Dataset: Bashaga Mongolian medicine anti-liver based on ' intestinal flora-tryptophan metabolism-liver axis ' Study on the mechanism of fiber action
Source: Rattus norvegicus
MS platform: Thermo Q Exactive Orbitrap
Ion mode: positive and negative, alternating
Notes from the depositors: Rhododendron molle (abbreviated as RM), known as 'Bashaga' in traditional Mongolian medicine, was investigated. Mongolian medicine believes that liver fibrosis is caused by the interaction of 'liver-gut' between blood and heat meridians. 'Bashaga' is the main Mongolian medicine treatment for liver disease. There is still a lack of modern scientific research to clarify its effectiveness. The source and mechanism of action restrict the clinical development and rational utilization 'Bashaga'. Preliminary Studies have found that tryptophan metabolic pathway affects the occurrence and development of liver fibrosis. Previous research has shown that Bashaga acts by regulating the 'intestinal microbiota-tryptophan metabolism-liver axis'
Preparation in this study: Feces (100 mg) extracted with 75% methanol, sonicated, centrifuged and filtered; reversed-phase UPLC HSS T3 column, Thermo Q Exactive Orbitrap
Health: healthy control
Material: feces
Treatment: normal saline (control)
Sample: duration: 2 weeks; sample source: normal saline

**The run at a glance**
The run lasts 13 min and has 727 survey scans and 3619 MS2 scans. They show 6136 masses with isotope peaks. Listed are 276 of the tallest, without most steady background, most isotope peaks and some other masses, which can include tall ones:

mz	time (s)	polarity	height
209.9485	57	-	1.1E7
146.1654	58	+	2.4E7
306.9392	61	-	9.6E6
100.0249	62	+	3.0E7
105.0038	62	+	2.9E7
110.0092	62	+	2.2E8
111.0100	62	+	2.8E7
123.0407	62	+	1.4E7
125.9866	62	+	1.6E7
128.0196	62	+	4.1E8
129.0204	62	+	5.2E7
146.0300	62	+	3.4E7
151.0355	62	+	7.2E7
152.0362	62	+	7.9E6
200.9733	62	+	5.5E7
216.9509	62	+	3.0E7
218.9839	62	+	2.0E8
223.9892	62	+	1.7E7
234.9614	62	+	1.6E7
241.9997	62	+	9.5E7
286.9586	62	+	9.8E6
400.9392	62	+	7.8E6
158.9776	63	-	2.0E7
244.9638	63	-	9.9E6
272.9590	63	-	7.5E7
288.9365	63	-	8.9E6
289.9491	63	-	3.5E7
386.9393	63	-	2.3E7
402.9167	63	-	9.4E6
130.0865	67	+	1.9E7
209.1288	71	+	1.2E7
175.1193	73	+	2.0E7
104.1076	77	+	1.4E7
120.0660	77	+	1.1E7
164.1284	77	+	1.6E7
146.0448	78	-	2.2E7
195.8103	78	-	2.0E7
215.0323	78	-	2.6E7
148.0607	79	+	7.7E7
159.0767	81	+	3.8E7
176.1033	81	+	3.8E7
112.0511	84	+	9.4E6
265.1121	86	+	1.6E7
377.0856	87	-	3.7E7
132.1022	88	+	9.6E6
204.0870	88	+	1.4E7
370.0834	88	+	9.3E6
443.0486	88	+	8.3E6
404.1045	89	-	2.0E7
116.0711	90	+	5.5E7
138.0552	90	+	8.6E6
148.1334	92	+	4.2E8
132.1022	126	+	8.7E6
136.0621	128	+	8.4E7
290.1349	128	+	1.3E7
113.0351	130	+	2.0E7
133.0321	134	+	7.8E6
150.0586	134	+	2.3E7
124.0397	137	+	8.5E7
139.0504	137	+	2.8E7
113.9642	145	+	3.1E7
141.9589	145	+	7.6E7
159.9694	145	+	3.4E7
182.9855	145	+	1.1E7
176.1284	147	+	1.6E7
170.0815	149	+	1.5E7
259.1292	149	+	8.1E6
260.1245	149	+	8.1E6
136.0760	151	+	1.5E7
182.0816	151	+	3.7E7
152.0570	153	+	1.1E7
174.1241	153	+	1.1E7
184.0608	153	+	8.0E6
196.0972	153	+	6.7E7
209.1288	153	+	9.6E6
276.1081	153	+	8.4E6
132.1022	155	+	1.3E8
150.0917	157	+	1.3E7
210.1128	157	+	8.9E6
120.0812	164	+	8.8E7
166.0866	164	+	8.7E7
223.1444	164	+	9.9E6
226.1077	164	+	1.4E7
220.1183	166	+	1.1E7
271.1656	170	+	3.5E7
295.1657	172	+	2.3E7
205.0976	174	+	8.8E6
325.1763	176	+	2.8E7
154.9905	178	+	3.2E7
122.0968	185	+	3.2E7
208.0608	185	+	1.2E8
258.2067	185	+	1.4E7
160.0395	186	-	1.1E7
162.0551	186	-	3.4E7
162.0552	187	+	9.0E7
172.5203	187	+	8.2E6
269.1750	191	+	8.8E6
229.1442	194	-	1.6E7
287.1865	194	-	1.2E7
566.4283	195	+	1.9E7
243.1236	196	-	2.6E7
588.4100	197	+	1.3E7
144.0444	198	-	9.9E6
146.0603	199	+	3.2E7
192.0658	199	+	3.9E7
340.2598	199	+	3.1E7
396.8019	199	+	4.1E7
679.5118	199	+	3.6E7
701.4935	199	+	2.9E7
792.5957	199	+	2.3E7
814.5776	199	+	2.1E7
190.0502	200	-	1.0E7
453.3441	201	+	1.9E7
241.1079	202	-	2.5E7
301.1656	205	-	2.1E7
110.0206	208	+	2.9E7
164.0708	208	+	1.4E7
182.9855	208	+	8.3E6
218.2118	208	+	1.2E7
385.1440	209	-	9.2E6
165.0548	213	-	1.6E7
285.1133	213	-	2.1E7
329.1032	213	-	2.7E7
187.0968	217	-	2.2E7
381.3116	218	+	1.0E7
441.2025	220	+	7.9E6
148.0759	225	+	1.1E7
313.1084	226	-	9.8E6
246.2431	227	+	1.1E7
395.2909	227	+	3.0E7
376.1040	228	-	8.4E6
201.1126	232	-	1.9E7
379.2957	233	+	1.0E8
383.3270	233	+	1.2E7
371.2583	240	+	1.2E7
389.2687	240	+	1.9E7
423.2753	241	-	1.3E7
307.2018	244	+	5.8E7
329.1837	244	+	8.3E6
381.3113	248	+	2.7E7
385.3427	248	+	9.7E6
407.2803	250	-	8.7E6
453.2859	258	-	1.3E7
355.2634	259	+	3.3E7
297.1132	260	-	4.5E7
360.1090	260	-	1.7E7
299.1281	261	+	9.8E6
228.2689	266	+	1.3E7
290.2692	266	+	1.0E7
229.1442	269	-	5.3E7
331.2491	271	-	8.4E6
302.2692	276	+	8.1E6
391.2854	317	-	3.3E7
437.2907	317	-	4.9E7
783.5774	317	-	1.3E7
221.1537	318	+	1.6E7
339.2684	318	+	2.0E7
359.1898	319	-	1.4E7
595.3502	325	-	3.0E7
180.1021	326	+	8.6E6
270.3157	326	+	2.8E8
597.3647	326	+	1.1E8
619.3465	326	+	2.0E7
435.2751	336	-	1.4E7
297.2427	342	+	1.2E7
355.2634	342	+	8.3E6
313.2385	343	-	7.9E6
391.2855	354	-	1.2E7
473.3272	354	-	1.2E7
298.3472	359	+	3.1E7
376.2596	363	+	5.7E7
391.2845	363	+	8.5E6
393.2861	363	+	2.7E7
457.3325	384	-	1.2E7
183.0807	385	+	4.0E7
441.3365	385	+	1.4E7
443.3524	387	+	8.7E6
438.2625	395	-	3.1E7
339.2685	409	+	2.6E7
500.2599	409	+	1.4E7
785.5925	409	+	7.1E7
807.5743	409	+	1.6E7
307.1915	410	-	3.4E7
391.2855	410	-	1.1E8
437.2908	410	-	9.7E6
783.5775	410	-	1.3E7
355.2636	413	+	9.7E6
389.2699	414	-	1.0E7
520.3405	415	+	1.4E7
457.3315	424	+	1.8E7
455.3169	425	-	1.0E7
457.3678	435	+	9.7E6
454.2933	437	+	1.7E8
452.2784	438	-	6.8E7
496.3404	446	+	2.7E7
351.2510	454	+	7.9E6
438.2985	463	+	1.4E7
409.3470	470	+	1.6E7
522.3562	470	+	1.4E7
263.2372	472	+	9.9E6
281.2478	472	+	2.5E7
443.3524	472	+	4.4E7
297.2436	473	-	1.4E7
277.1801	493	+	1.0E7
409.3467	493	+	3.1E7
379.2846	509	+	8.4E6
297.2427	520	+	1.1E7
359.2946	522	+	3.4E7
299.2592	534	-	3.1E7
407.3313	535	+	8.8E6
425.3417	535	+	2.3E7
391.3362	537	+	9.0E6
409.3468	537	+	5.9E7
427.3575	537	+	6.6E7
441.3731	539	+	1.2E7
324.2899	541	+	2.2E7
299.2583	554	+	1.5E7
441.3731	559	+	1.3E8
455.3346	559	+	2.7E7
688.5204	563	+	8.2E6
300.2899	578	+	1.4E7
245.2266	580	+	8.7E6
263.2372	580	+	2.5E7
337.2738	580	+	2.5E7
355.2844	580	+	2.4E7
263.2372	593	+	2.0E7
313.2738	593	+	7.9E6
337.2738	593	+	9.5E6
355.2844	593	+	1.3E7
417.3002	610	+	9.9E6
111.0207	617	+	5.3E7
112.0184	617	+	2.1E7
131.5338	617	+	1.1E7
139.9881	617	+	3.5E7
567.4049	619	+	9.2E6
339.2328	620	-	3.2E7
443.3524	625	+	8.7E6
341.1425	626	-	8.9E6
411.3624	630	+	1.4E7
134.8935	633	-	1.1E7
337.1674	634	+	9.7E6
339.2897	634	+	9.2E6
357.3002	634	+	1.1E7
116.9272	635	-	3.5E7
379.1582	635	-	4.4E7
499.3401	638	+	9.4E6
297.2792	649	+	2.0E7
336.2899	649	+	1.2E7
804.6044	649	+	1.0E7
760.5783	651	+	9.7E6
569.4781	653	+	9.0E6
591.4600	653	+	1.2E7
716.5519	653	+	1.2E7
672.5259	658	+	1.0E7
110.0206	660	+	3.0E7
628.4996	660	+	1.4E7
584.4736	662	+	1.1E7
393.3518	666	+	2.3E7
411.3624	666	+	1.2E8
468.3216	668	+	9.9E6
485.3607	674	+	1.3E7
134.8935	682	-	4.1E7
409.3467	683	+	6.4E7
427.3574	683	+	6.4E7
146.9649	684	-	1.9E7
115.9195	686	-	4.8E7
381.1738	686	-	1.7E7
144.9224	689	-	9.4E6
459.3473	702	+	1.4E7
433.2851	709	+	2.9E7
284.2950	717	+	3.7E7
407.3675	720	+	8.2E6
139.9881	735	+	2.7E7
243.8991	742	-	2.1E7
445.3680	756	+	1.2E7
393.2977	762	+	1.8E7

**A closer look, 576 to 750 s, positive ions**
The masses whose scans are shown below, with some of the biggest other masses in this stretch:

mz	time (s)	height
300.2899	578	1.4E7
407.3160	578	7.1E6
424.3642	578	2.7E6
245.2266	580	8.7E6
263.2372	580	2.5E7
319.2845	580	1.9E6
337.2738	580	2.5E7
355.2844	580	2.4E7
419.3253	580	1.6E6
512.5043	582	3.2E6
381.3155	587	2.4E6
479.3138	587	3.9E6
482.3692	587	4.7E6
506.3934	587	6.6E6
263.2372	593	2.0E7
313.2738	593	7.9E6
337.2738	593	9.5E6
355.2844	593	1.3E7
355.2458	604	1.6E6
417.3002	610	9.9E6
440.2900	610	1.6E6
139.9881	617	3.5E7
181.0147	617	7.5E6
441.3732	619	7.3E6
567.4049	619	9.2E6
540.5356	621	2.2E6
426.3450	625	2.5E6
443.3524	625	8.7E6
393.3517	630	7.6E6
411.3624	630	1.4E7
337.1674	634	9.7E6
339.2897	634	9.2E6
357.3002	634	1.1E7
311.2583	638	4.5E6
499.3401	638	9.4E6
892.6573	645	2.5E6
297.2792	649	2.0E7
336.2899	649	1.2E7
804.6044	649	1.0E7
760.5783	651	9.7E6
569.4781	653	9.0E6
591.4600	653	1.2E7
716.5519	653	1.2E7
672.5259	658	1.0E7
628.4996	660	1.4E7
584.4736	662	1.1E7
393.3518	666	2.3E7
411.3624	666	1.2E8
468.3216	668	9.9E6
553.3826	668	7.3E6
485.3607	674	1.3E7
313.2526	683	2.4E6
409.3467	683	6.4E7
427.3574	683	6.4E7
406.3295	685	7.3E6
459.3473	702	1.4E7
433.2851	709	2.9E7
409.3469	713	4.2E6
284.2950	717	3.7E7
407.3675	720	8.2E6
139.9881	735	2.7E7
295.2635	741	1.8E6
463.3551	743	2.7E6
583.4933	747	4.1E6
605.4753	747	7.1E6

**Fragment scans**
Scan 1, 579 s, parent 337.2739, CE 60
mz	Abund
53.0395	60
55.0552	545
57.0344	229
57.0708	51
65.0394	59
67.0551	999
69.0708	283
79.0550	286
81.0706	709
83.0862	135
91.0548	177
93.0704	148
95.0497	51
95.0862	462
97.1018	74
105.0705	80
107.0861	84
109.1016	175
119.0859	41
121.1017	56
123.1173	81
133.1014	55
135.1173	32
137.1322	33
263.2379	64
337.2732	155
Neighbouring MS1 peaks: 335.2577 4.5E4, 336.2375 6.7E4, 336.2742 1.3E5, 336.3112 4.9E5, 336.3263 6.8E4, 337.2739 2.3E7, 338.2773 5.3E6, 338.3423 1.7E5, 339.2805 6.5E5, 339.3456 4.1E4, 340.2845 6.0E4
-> Likely the lipid MG 18:2 (C21H38O4, [M+H-H2O]+). (p = 0.70).
Assigned peaks:
- 337.2732 = C21H37O3+ (precursor)
- 263.2379 = C18H31O+ (C3H6O2 lost)
- 133.1014 = C10H13+
- 123.1173 = C9H15+
- 121.1017 = C9H13+
- 119.0859 = C9H11+
- 109.1016 = C8H13+
- 107.0861 = C8H11+
- 105.0705 = C8H9+
- 97.1018 = C7H13+
- 95.0862 = C7H11+
- 95.0497 = C6H7O+
- 93.0704 = C7H9+
- 91.0548 = C7H7+
- 83.0862 = C6H11+
- 81.0706 = C6H9+
- 79.0550 = C6H7+
- 69.0708 = C5H9+
- 67.0551 = C5H7+
- 65.0394 = C5H5+
- 57.0708 = C4H9+
- 57.0344 = C3H5O+
- 55.0552 = C4H7+
- 53.0395 = C4H5+

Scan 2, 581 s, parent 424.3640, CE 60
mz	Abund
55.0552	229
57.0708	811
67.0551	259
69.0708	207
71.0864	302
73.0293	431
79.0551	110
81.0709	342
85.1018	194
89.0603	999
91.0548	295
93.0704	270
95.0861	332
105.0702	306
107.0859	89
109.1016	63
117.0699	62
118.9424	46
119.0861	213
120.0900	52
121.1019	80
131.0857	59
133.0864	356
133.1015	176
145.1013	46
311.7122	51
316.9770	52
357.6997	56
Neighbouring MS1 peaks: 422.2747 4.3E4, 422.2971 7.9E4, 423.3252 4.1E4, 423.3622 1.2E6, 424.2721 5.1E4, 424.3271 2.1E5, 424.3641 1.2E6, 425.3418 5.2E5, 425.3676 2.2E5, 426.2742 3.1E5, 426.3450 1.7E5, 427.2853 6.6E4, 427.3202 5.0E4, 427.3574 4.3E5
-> Tentatively Laureth-5, CCCCCCCCCCCCOCCOCCOCCOCCOCCO or a related isomer (C22H46O6, [M+NH4]+). (p = 0.56).
Structure candidates for C22H46O6 [M+NH4]+, most likely first:
- Laureth-5, CCCCCCCCCCCCOCCOCCOCCOCCOCCO, p=0.47
- none of these, p=0.53
Assigned peaks:
- 145.1013 = C11H13+
- 133.1015 = C10H13+
- 131.0857 = C10H11+
- 121.1019 = C9H13+
- 119.0861 = C9H11+
- 117.0699 = C9H9+
- 109.1016 = C8H13+
- 107.0859 = C8H11+
- 105.0702 = C8H9+
- 95.0861 = C7H11+
- 93.0704 = C7H9+
- 91.0548 = C7H7+
- 85.1018 = C6H13+
- 81.0709 = C6H9+
- 79.0551 = C6H7+
- 73.0293 = C3H5O2+
- 71.0864 = C5H11+
- 69.0708 = C5H9+
- 67.0551 = C5H7+
- 57.0708 = C4H9+
- 55.0552 = C4H7+

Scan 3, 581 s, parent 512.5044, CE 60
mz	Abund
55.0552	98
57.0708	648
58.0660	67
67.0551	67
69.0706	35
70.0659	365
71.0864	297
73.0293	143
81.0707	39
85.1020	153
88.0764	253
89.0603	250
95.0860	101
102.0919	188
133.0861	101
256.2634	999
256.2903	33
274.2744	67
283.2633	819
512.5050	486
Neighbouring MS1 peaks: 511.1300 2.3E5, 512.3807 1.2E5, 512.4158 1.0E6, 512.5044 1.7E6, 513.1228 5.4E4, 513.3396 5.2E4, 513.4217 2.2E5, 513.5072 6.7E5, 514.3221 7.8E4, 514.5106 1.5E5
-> Composition C32H66NO3+; not identified further. (p = 0.99).
Assigned peaks:
- 512.5050 = C32H66NO3+ (precursor)
- 95.0860 = C7H11+
- 85.1020 = C6H13+
- 73.0293 = C3H5O2+
- 71.0864 = C5H11+
- 67.0551 = C5H7+
- 57.0708 = C4H9+
- 55.0552 = C4H7+

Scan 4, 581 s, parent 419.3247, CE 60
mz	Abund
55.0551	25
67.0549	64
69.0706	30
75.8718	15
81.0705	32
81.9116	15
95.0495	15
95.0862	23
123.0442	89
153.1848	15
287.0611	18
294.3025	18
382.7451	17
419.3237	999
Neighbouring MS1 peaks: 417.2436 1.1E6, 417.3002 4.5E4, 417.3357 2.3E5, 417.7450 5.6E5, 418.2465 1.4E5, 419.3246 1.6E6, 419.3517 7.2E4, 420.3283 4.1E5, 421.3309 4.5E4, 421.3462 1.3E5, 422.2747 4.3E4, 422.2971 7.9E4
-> Low-mass fragments fit 123.0442 C7H7O2+, 95.0862 C7H11+, 95.0495 C6H7O+, 81.0705 C6H9+, 69.0706 C5H9+, 67.0549 C5H7+.

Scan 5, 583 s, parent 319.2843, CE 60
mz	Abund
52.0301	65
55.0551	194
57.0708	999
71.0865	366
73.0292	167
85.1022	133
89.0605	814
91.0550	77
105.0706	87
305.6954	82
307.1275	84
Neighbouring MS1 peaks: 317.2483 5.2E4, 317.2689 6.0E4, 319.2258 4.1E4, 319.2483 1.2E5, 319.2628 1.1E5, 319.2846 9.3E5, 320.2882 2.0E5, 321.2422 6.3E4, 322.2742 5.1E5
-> [M+H]+ of C18H38O4; probably Triethylene Glycol Monododecyl Ether, CCCCCCCCCCCCOCCOCCOCCO or a near isomer. (p = 0.73). Likely class: Organooxygen compounds.
Assigned peaks:
- 105.0706 = C8H9+
- 91.0550 = C7H7+
- 85.1022 = C6H13+
- 73.0292 = C3H5O2+
- 71.0865 = C5H11+
- 57.0708 = C4H9+
- 55.0551 = C4H7+

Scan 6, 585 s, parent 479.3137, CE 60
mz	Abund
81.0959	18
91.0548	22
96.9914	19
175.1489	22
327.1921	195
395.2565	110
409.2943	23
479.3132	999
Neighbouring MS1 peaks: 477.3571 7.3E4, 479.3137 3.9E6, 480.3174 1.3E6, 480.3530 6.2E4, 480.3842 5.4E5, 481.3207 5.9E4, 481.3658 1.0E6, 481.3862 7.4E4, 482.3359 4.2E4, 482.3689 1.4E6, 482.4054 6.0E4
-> Composition C29H44NaO4+; not identified further. A better scan would help confirm this.

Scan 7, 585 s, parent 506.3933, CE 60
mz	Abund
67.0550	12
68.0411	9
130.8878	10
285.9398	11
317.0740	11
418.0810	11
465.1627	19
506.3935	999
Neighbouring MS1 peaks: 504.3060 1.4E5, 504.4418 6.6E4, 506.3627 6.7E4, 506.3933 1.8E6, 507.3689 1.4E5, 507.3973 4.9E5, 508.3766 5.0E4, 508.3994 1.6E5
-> Ion formula probably C27H53N3NaO4+. A better scan would help confirm this.

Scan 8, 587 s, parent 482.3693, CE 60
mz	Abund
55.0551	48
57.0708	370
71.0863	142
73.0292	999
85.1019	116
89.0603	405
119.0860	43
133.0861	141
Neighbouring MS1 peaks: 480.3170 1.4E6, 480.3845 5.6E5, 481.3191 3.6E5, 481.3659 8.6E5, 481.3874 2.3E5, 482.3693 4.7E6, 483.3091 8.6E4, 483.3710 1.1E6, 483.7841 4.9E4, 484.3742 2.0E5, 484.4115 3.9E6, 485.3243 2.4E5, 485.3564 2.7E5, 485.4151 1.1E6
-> Ion formula probably C24H52NO8+. (p = 0.59).
Assigned peaks:
- 133.0861 = C6H13O3+
- 119.0860 = C9H11+
- 89.0603 = C4H9O2+
- 85.1019 = C6H13+
- 73.0292 = C3H5O2+
- 71.0863 = C5H11+
- 57.0708 = C4H9+
- 55.0551 = C4H7+

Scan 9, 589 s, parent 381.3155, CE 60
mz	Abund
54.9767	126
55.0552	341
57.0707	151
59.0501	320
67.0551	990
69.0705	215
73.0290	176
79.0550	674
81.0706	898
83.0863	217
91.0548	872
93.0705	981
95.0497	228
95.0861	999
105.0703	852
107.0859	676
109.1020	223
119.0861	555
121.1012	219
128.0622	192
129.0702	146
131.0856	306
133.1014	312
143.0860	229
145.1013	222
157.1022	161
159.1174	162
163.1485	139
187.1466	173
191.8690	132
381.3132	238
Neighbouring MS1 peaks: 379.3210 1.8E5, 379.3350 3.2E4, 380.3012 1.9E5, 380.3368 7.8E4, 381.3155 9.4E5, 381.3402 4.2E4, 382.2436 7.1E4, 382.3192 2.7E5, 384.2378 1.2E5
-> Composition C27H41O+; not identified further. A better scan would help confirm this. (p = 0.97).
Structure candidates, most likely first:
- C=C(C)C=CC=C(C)C1=CCC2C3CCC4CC(O)CCC4(C)C3CCC12C as [M+H]+, p=0.16
- Secalciferol, C=C1CCC(O)CC1=CC=C1CCCC2(C)C1CCC2C(C)CCC(O)C(C)(C)O as [M+H-2H2O]+, p=0.04
- none of these, p=0.80
Assigned peaks:
- 381.3132 = C27H41O+ (precursor)
- 163.1485 = C12H19+
- 159.1174 = C12H15+
- 157.1022 = C12H13+
- 145.1013 = C11H13+
- 143.0860 = C11H11+
- 133.1014 = C10H13+
- 131.0856 = C10H11+
- 129.0702 = C10H9+
- 128.0622 = C10H8+•
- 121.1012 = C9H13+
- 119.0861 = C9H11+
- 109.1020 = C8H13+
- 107.0859 = C8H11+
- 105.0703 = C8H9+
- 95.0861 = C7H11+
- 95.0497 = C6H7O+
- 93.0705 = C7H9+
- 91.0548 = C7H7+
- 83.0863 = C6H11+
- 81.0706 = C6H9+
- 79.0550 = C6H7+
- 69.0705 = C5H9+
- 67.0551 = C5H7+
- 59.0501 = C3H7O+
- 57.0707 = C4H9+
- 55.0552 = C4H7+

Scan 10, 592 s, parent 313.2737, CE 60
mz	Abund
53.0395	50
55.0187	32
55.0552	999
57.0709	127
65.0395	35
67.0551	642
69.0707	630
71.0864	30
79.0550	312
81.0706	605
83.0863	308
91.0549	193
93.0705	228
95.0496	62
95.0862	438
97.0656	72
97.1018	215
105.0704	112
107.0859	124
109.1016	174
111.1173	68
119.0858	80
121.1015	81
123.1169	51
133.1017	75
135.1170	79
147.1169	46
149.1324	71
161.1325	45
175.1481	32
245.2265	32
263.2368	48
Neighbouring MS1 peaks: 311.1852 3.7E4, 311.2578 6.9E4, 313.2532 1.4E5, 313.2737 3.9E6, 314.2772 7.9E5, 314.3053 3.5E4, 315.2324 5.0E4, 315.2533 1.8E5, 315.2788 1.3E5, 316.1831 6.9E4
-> A weak lead: FA 18:1;O methyl ester, C19H36O3, [M+H]+. (p = 0.85).
Assigned peaks:
- 161.1325 = C12H17+
- 149.1324 = C11H17+
- 147.1169 = C11H15+
- 135.1170 = C10H15+
- 133.1017 = C10H13+
- 123.1169 = C9H15+
- 121.1015 = C9H13+
- 119.0858 = C9H11+
- 111.1173 = C8H15+
- 109.1016 = C8H13+
- 107.0859 = C8H11+
- 105.0704 = C8H9+
- 97.1018 = C7H13+
- 97.0656 = C6H9O+
- 95.0862 = C7H11+
- 95.0496 = C6H7O+
- 93.0705 = C7H9+
- 91.0549 = C7H7+
- 83.0863 = C6H11+
- 81.0706 = C6H9+
- 79.0550 = C6H7+
- 69.0707 = C5H9+
- 67.0551 = C5H7+
- 57.0709 = C4H9+
- 55.0552 = C4H7+
- 53.0395 = C4H5+

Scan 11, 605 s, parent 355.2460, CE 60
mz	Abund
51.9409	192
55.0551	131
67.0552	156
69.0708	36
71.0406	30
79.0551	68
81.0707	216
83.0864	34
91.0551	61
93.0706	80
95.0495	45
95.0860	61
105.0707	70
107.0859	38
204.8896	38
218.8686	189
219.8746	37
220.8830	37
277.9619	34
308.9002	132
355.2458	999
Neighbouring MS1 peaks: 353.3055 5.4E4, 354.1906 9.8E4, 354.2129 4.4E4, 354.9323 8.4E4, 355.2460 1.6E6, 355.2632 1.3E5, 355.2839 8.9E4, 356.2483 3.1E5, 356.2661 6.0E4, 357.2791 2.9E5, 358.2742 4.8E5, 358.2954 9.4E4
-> Composition C18H36NaO5+; not identified further. This ion alone may not settle the call. (p = 0.95).
Assigned peaks:
- 355.2458 = C18H36NaO5+ (precursor)
- 107.0859 = C8H11+
- 105.0707 = C8H9+
- 95.0860 = C7H11+
- 95.0495 = C6H7O+
- 93.0706 = C7H9+
- 91.0551 = C7H7+
- 83.0864 = C6H11+
- 81.0707 = C6H9+
- 79.0551 = C6H7+
- 69.0708 = C5H9+
- 67.0552 = C5H7+
- 55.0551 = C4H7+

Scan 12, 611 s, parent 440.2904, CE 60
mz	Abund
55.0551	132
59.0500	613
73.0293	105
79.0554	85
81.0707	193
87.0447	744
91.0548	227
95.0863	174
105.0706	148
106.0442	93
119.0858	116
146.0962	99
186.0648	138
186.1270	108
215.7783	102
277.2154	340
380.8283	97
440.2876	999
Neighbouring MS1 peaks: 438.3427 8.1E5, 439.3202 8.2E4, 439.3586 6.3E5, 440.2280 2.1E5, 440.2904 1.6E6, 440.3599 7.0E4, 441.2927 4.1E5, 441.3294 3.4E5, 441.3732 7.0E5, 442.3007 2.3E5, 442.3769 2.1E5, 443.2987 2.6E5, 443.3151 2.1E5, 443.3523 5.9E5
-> Low-mass fragments fit 119.0858 C9H11+, 105.0706 C8H9+, 95.0863 C7H11+, 91.0548 C7H7+, 87.0447 C4H7O2+, 81.0707 C6H9+, 73.0293 C3H5O2+.

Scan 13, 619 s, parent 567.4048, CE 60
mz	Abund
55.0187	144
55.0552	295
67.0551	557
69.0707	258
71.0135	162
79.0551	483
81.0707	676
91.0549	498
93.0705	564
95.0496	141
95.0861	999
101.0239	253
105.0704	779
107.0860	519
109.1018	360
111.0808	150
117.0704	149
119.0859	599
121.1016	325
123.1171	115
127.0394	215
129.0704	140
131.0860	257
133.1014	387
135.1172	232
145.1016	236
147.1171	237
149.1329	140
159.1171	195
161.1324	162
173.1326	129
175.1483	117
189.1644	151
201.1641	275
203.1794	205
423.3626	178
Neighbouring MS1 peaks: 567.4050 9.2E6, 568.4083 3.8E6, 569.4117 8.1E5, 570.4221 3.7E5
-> Ion formula probably C36H55O5+. (p = 0.80).
Assigned peaks:
- 201.1641 = C15H21+
- 189.1644 = C14H21+
- 175.1483 = C13H19+
- 173.1326 = C13H17+
- 161.1324 = C12H17+
- 159.1171 = C12H15+
- 149.1329 = C11H17+
- 147.1171 = C11H15+
- 145.1016 = C11H13+
- 135.1172 = C10H15+
- 133.1014 = C10H13+
- 131.0860 = C10H11+
- 129.0704 = C10H9+
- 127.0394 = C6H7O3+
- 123.1171 = C9H15+
- 121.1016 = C9H13+
- 119.0859 = C9H11+
- 117.0704 = C9H9+
- 111.0808 = C7H11O+
- 109.1018 = C8H13+
- 107.0860 = C8H11+
- 105.0704 = C8H9+
- 101.0239 = C4H5O3+
- 95.0861 = C7H11+
- 95.0496 = C6H7O+
- 93.0705 = C7H9+
- 91.0549 = C7H7+
- 81.0707 = C6H9+
- 79.0551 = C6H7+
- 71.0135 = C3H3O2+
- 69.0707 = C5H9+
- 67.0551 = C5H7+
- 55.0552 = C4H7+
- 55.0187 = C3H3O+

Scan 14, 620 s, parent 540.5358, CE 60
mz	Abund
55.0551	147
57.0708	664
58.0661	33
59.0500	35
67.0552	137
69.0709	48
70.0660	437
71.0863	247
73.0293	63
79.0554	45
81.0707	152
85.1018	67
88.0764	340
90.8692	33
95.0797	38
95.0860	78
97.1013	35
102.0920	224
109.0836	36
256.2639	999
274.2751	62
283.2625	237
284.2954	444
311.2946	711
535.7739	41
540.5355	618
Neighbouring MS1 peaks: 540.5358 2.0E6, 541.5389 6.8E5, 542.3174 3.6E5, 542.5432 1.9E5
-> Composition C34H70NO3+; not identified further. (p = 0.98).
Structure candidates for C34H69NO3 [M+H]+, most likely first:
- 2-[dodecyl(2-hydroxyethyl)amino]ethyl octadecanoate, CCCCCCCCCCCCCCCCCC(=O)OCCN(CCO)CCCCCCCCCCCC, p=0.14
- none of these, p=0.86
Assigned peaks:
- 540.5355 = C34H70NO3+ (precursor)
- 284.2954 = C18H38NO+
- 274.2751 = C16H36NO2+
- 256.2639 = C16H34NO+
- 102.0920 = C5H12NO+
- 95.0860 = C7H11+
- 88.0764 = C4H10NO+
- 85.1018 = C6H13+
- 81.0707 = C6H9+
- 79.0554 = C6H7+
- 73.0293 = C3H5O2+
- 71.0863 = C5H11+
- 70.0660 = C4H8N+
- 69.0709 = C5H9+
- 67.0552 = C5H7+
- 57.0708 = C4H9+
- 55.0551 = C4H7+

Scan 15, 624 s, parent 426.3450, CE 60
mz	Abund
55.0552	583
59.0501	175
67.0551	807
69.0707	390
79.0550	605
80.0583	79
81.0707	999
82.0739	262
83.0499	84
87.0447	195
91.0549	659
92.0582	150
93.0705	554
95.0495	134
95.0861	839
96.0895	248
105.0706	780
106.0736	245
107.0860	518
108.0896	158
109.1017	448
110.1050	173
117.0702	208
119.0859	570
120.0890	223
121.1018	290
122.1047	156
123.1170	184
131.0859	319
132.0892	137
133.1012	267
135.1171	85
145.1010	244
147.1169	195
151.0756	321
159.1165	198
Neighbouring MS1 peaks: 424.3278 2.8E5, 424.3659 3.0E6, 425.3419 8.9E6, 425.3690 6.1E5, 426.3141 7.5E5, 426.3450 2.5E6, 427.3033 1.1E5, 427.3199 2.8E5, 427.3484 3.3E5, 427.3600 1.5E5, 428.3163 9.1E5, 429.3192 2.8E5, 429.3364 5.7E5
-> Composition C29H45O2+; not identified further. The selected precursor is its M+1 isotope peak. (p = 0.97)

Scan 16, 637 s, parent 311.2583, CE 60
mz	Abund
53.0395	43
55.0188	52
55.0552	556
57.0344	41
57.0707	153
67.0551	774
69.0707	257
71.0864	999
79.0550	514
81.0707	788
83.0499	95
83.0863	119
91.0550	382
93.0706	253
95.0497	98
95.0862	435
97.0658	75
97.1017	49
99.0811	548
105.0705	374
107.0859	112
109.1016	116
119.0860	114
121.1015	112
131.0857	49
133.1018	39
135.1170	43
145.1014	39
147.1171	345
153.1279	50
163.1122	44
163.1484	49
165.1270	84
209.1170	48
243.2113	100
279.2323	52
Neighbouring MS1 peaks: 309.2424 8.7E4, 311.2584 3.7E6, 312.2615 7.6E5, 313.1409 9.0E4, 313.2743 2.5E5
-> Composition C19H35O3+; not identified further. (p = 1.00).
Assigned peaks:
- 243.2113 = C18H27+
- 163.1484 = C12H19+
- 163.1122 = C11H15O+
- 153.1279 = C10H17O+
- 147.1171 = C11H15+
- 135.1170 = C10H15+
- 131.0857 = C10H11+
- 121.1015 = C9H13+
- 119.0860 = C9H11+
- 109.1016 = C8H13+
- 107.0859 = C8H11+
- 105.0705 = C8H9+
- 99.0811 = C6H11O+
- 97.1017 = C7H13+
- 97.0658 = C6H9O+
- 95.0862 = C7H11+
- 95.0497 = C6H7O+
- 93.0706 = C7H9+
- 91.0550 = C7H7+
- 83.0863 = C6H11+
- 83.0499 = C5H7O+
- 81.0707 = C6H9+
- 79.0550 = C6H7+
- 71.0864 = C5H11+
- 69.0707 = C5H9+
- 67.0551 = C5H7+
- 57.0707 = C4H9+
- 57.0344 = C3H5O+
- 55.0552 = C4H7+
- 55.0188 = C3H3O+
- 53.0395 = C4H5+

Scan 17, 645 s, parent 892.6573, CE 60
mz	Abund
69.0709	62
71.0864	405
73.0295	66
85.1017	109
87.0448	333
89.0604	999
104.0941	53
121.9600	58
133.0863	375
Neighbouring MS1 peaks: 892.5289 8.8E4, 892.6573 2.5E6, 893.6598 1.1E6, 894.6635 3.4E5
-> Likely formula C44H90O16 ([M+NH4]+, ion C44H94NO16+). (p = 0.90).
Structure candidates for C44H90O16 [M+NH4]+, most likely first:
- CCCCCCCCCCCCCCOCCOCCOCCOCCOCCOCCOCCOCCOCCOCCOCCOCCOCCOCCOCCO, p=0.48
- none of these, p=0.52
Assigned peaks:
- 133.0863 = C6H13O3+
- 89.0604 = C4H9O2+
- 87.0448 = C4H7O2+
- 85.1017 = C6H13+
- 73.0295 = C3H5O2+
- 71.0864 = C5H11+
- 69.0709 = C5H9+

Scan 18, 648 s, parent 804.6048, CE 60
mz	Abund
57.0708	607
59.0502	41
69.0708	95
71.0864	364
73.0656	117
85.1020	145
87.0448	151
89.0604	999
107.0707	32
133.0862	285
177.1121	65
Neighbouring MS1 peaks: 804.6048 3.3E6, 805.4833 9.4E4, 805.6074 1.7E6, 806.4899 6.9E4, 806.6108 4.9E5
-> Tentatively CCCCCCCCCCCCCCOCCOCCOCCOCCOCCOCCOCCOCCOCCOCCOCCOCCOCCO or a related isomer (C40H82O14, [M+NH4]+). (p = 0.51). Likely class: Organooxygen compounds.
Assigned peaks:
- 133.0862 = C6H13O3+
- 89.0604 = C4H9O2+
- 87.0448 = C4H7O2+
- 85.1020 = C6H13+
- 73.0656 = C4H9O+
- 71.0864 = C5H11+
- 69.0708 = C5H9+
- 59.0502 = C3H7O+
- 57.0708 = C4H9+

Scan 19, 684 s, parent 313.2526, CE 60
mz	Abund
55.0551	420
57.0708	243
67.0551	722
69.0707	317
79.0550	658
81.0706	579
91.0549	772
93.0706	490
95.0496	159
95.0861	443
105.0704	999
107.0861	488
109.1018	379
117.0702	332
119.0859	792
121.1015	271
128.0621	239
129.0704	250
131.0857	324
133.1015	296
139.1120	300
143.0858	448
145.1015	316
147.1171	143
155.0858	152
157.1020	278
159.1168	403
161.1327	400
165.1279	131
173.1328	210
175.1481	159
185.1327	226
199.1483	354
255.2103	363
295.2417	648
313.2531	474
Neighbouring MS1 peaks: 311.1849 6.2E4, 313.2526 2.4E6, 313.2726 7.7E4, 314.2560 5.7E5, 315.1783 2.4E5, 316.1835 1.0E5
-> Composition C22H33O+; not identified further. (p = 0.98).
Assigned peaks:
- 313.2531 = C22H33O+ (precursor)
- 199.1483 = C15H19+
- 185.1327 = C14H17+
- 175.1481 = C13H19+
- 173.1328 = C13H17+
- 165.1279 = C11H17O+
- 161.1327 = C12H17+
- 159.1168 = C12H15+
- 157.1020 = C12H13+
- 155.0858 = C12H11+
- 147.1171 = C11H15+
- 145.1015 = C11H13+
- 143.0858 = C11H11+
- 139.1120 = C9H15O+
- 133.1015 = C10H13+
- 131.0857 = C10H11+
- 129.0704 = C10H9+
- 128.0621 = C10H8+•
- 121.1015 = C9H13+
- 119.0859 = C9H11+
- 117.0702 = C9H9+
- 109.1018 = C8H13+
- 107.0861 = C8H11+
- 105.0704 = C8H9+
- 95.0861 = C7H11+
- 95.0496 = C6H7O+
- 93.0706 = C7H9+
- 91.0549 = C7H7+
- 81.0706 = C6H9+
- 79.0550 = C6H7+
- 69.0707 = C5H9+
- 67.0551 = C5H7+
- 57.0708 = C4H9+
- 55.0551 = C4H7+

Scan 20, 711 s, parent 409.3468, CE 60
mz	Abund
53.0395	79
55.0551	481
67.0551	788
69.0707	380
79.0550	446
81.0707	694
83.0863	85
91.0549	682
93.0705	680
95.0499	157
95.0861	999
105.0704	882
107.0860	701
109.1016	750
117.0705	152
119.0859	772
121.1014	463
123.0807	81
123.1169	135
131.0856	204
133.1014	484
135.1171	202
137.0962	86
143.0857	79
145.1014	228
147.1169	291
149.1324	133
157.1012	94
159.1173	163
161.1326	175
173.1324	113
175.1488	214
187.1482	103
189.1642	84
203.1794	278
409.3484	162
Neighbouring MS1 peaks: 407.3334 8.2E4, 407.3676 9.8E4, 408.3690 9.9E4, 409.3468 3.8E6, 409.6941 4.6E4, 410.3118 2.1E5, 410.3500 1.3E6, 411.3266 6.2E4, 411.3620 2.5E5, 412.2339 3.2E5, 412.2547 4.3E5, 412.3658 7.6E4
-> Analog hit: Protopanaxadiol | CC(C)=CCCC(C)(O)C1CCC2(C)C1C(O)CC1C3(C)CCC(O)C(C)(C)C3CCC12C | [M+H-2H2O]+ | delta -16.0313 | -CH4. Ion formula C29H45O+. The formula is firmer than the structure.
Assigned peaks:
- 409.3484 = C29H45O+ (precursor)
- 189.1642 = C14H21+
- 187.1482 = C14H19+
- 175.1488 = C13H19+
- 173.1324 = C13H17+
- 161.1326 = C12H17+
- 159.1173 = C12H15+
- 157.1012 = C12H13+
- 149.1324 = C11H17+
- 147.1169 = C11H15+
- 145.1014 = C11H13+
- 143.0857 = C11H11+
- 135.1171 = C10H15+
- 133.1014 = C10H13+
- 131.0856 = C10H11+
- 123.1169 = C9H15+
- 121.1014 = C9H13+
- 119.0859 = C9H11+
- 117.0705 = C9H9+
- 109.1016 = C8H13+
- 107.0860 = C8H11+
- 105.0704 = C8H9+
- 95.0861 = C7H11+
- 95.0499 = C6H7O+
- 93.0705 = C7H9+
- 91.0549 = C7H7+
- 83.0863 = C6H11+
- 81.0707 = C6H9+
- 79.0550 = C6H7+
- 69.0707 = C5H9+
- 67.0551 = C5H7+
- 55.0551 = C4H7+
- 53.0395 = C4H5+

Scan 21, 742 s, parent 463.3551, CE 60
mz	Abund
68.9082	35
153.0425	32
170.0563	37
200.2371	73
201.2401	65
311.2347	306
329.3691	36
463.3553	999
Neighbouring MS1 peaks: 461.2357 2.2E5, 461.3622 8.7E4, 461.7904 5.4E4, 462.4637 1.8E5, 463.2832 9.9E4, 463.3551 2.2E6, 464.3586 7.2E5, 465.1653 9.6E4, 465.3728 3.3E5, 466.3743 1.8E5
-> Composition C30H48NaO2+; not identified further. This ion alone may not settle the call.

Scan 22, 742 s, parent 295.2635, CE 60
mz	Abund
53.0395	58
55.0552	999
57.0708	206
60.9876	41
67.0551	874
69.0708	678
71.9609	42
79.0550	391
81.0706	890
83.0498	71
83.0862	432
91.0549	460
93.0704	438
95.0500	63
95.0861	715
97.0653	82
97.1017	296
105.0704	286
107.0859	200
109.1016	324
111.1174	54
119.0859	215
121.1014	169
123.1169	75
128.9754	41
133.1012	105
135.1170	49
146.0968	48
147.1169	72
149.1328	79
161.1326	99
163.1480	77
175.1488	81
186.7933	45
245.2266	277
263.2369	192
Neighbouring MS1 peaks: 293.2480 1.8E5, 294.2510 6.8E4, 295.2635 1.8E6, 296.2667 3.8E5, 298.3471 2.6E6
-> A weak lead: FA 18:1;O methyl ester, C19H36O3, [M+H-H2O]+. (p = 0.65).
Assigned peaks:
- 163.1480 = C12H19+
- 161.1326 = C12H17+
- 149.1328 = C11H17+
- 147.1169 = C11H15+
- 135.1170 = C10H15+
- 133.1012 = C10H13+
- 123.1169 = C9H15+
- 121.1014 = C9H13+
- 119.0859 = C9H11+
- 111.1174 = C8H15+
- 109.1016 = C8H13+
- 107.0859 = C8H11+
- 105.0704 = C8H9+
- 97.1017 = C7H13+
- 97.0653 = C6H9O+
- 95.0861 = C7H11+
- 95.0500 = C6H7O+
- 93.0704 = C7H9+
- 91.0549 = C7H7+
- 83.0862 = C6H11+
- 83.0498 = C5H7O+
- 81.0706 = C6H9+
- 79.0550 = C6H7+
- 69.0708 = C5H9+
- 67.0551 = C5H7+
- 57.0708 = C4H9+
- 55.0552 = C4H7+
- 53.0395 = C4H5+

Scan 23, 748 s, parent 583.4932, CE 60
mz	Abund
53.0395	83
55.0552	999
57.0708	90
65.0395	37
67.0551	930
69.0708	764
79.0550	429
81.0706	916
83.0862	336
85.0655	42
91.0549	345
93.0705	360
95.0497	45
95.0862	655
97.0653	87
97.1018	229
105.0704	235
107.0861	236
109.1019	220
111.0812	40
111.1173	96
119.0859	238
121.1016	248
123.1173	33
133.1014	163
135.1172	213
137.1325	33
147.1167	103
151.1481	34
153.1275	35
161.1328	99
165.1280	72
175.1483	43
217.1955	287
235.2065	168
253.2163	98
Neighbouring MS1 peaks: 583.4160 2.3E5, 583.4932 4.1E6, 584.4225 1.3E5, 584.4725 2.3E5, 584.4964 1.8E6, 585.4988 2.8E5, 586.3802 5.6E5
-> Low-mass fragments fit 165.1280 C11H17O+, 135.1172 C10H15+, 133.1014 C10H13+, 121.1016 C9H13+, 119.0859 C9H11+, 111.1173 C8H15+, 109.1019 C8H13+, 107.0861 C8H11+, 105.0704 C8H9+, 97.1018 C7H13+, 97.0653 C6H9O+, 95.0862 C7H11+, 93.0705 C7H9+, 91.0549 C7H7+, 83.0862 C6H11+, 81.0706 C6H9+, 79.0550 C6H7+, 69.0708 C5H9+, 67.0551 C5H7+.

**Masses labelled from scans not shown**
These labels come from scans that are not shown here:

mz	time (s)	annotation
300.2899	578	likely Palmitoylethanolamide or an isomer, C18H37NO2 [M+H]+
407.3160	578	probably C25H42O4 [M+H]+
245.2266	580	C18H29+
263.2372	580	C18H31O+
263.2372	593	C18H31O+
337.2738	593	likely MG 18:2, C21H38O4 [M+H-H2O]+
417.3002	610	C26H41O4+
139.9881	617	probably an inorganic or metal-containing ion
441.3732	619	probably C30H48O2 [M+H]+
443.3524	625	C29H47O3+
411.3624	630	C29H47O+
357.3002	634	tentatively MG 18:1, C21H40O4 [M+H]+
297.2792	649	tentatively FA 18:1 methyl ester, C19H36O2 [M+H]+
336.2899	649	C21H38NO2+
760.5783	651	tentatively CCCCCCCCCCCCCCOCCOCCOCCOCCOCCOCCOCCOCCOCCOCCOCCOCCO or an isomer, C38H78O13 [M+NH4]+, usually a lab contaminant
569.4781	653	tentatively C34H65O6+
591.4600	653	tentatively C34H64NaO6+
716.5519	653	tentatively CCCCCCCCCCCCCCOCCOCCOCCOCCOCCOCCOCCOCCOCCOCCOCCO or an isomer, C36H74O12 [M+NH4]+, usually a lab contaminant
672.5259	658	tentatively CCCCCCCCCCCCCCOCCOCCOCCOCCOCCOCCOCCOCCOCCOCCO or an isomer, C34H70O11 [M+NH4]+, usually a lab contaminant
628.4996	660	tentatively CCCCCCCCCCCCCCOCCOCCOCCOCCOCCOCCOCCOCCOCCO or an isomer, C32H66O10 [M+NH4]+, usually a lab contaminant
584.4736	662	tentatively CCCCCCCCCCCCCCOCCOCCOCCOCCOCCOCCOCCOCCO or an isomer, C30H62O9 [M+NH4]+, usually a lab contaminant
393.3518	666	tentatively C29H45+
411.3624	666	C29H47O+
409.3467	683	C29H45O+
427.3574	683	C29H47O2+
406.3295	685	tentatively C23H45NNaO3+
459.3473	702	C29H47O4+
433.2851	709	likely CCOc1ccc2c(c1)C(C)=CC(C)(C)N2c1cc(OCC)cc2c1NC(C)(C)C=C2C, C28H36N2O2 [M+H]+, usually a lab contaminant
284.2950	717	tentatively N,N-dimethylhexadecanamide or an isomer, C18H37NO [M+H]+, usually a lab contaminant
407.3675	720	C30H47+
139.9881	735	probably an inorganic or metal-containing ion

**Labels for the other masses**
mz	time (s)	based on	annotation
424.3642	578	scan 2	tentatively Laureth-5 or an isomer, C22H46O6 [M+NH4]+, usually a lab contaminant
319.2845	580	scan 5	likely Triethylene Glycol Monododecyl Ether or an isomer, C18H38O4 [M+H]+, usually a lab contaminant
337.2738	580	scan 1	likely MG 18:2, C21H38O4 [M+H-H2O]+
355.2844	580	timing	probably [M+H]+ of the molecule that gives 337.2738 (likely MG 18:2)
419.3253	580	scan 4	unknown
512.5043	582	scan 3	C32H66NO3+
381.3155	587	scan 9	probably C27H41O+
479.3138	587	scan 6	probably C29H44NaO4+
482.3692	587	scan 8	tentatively C24H52NO8+, in a PEG-type series, so probably a contaminant
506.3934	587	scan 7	tentatively C27H53N3NaO4+
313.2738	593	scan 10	tentatively FA 18:1;O methyl ester, C19H36O3 [M+H]+
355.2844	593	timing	probably [M+H]+ of the molecule that gives 337.2738 (likely MG 18:2)
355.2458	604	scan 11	probably C18H36NaO5+
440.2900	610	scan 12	unknown
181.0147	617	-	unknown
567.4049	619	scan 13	tentatively C36H55O5+
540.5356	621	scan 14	C34H70NO3+
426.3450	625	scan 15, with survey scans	probably an isotope peak of 425.3417
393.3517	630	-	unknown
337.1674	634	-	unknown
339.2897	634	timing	probably [M+H-H2O]+ of the molecule that gives 357.3002 (tentatively MG 18:1)
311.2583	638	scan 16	C19H35O3+
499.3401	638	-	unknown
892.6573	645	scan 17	probably C44H90O16 [M+NH4]+, in a PEG-type series, so probably a contaminant
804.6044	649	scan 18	tentatively CCCCCCCCCCCCCCOCCOCCOCCOCCOCCOCCOCCOCCOCCOCCOCCOCCOCCO or an isomer, C40H82O14 [M+NH4]+, usually a lab contaminant
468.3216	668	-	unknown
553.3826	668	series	likely a PEG-type polymer or detergent, in a series with steps of C2H4O
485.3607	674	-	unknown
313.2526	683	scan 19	C22H33O+
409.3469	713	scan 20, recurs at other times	C29H45O+ (perhaps background, or a peak's tail)
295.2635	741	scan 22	tentatively FA 18:1;O methyl ester, C19H36O3 [M+H-H2O]+
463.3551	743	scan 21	probably C30H48NaO2+
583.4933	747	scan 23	unknown
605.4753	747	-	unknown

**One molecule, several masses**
- At 580 s, 2 masses probably come from one molecule, likely MG 18:2 (C21H38O4): 337.2738 [M+H-H2O]+ and 355.2844 [M+H]+.
- At 593 s, 2 masses probably come from one molecule, likely MG 18:2 (C21H38O4): 337.2738 [M+H-H2O]+ and 355.2844 [M+H]+.
- At 634 s, 2 masses probably come from one molecule, tentatively MG 18:1 (C21H40O4): 357.3002 [M+H]+ and 339.2897 [M+H-H2O]+.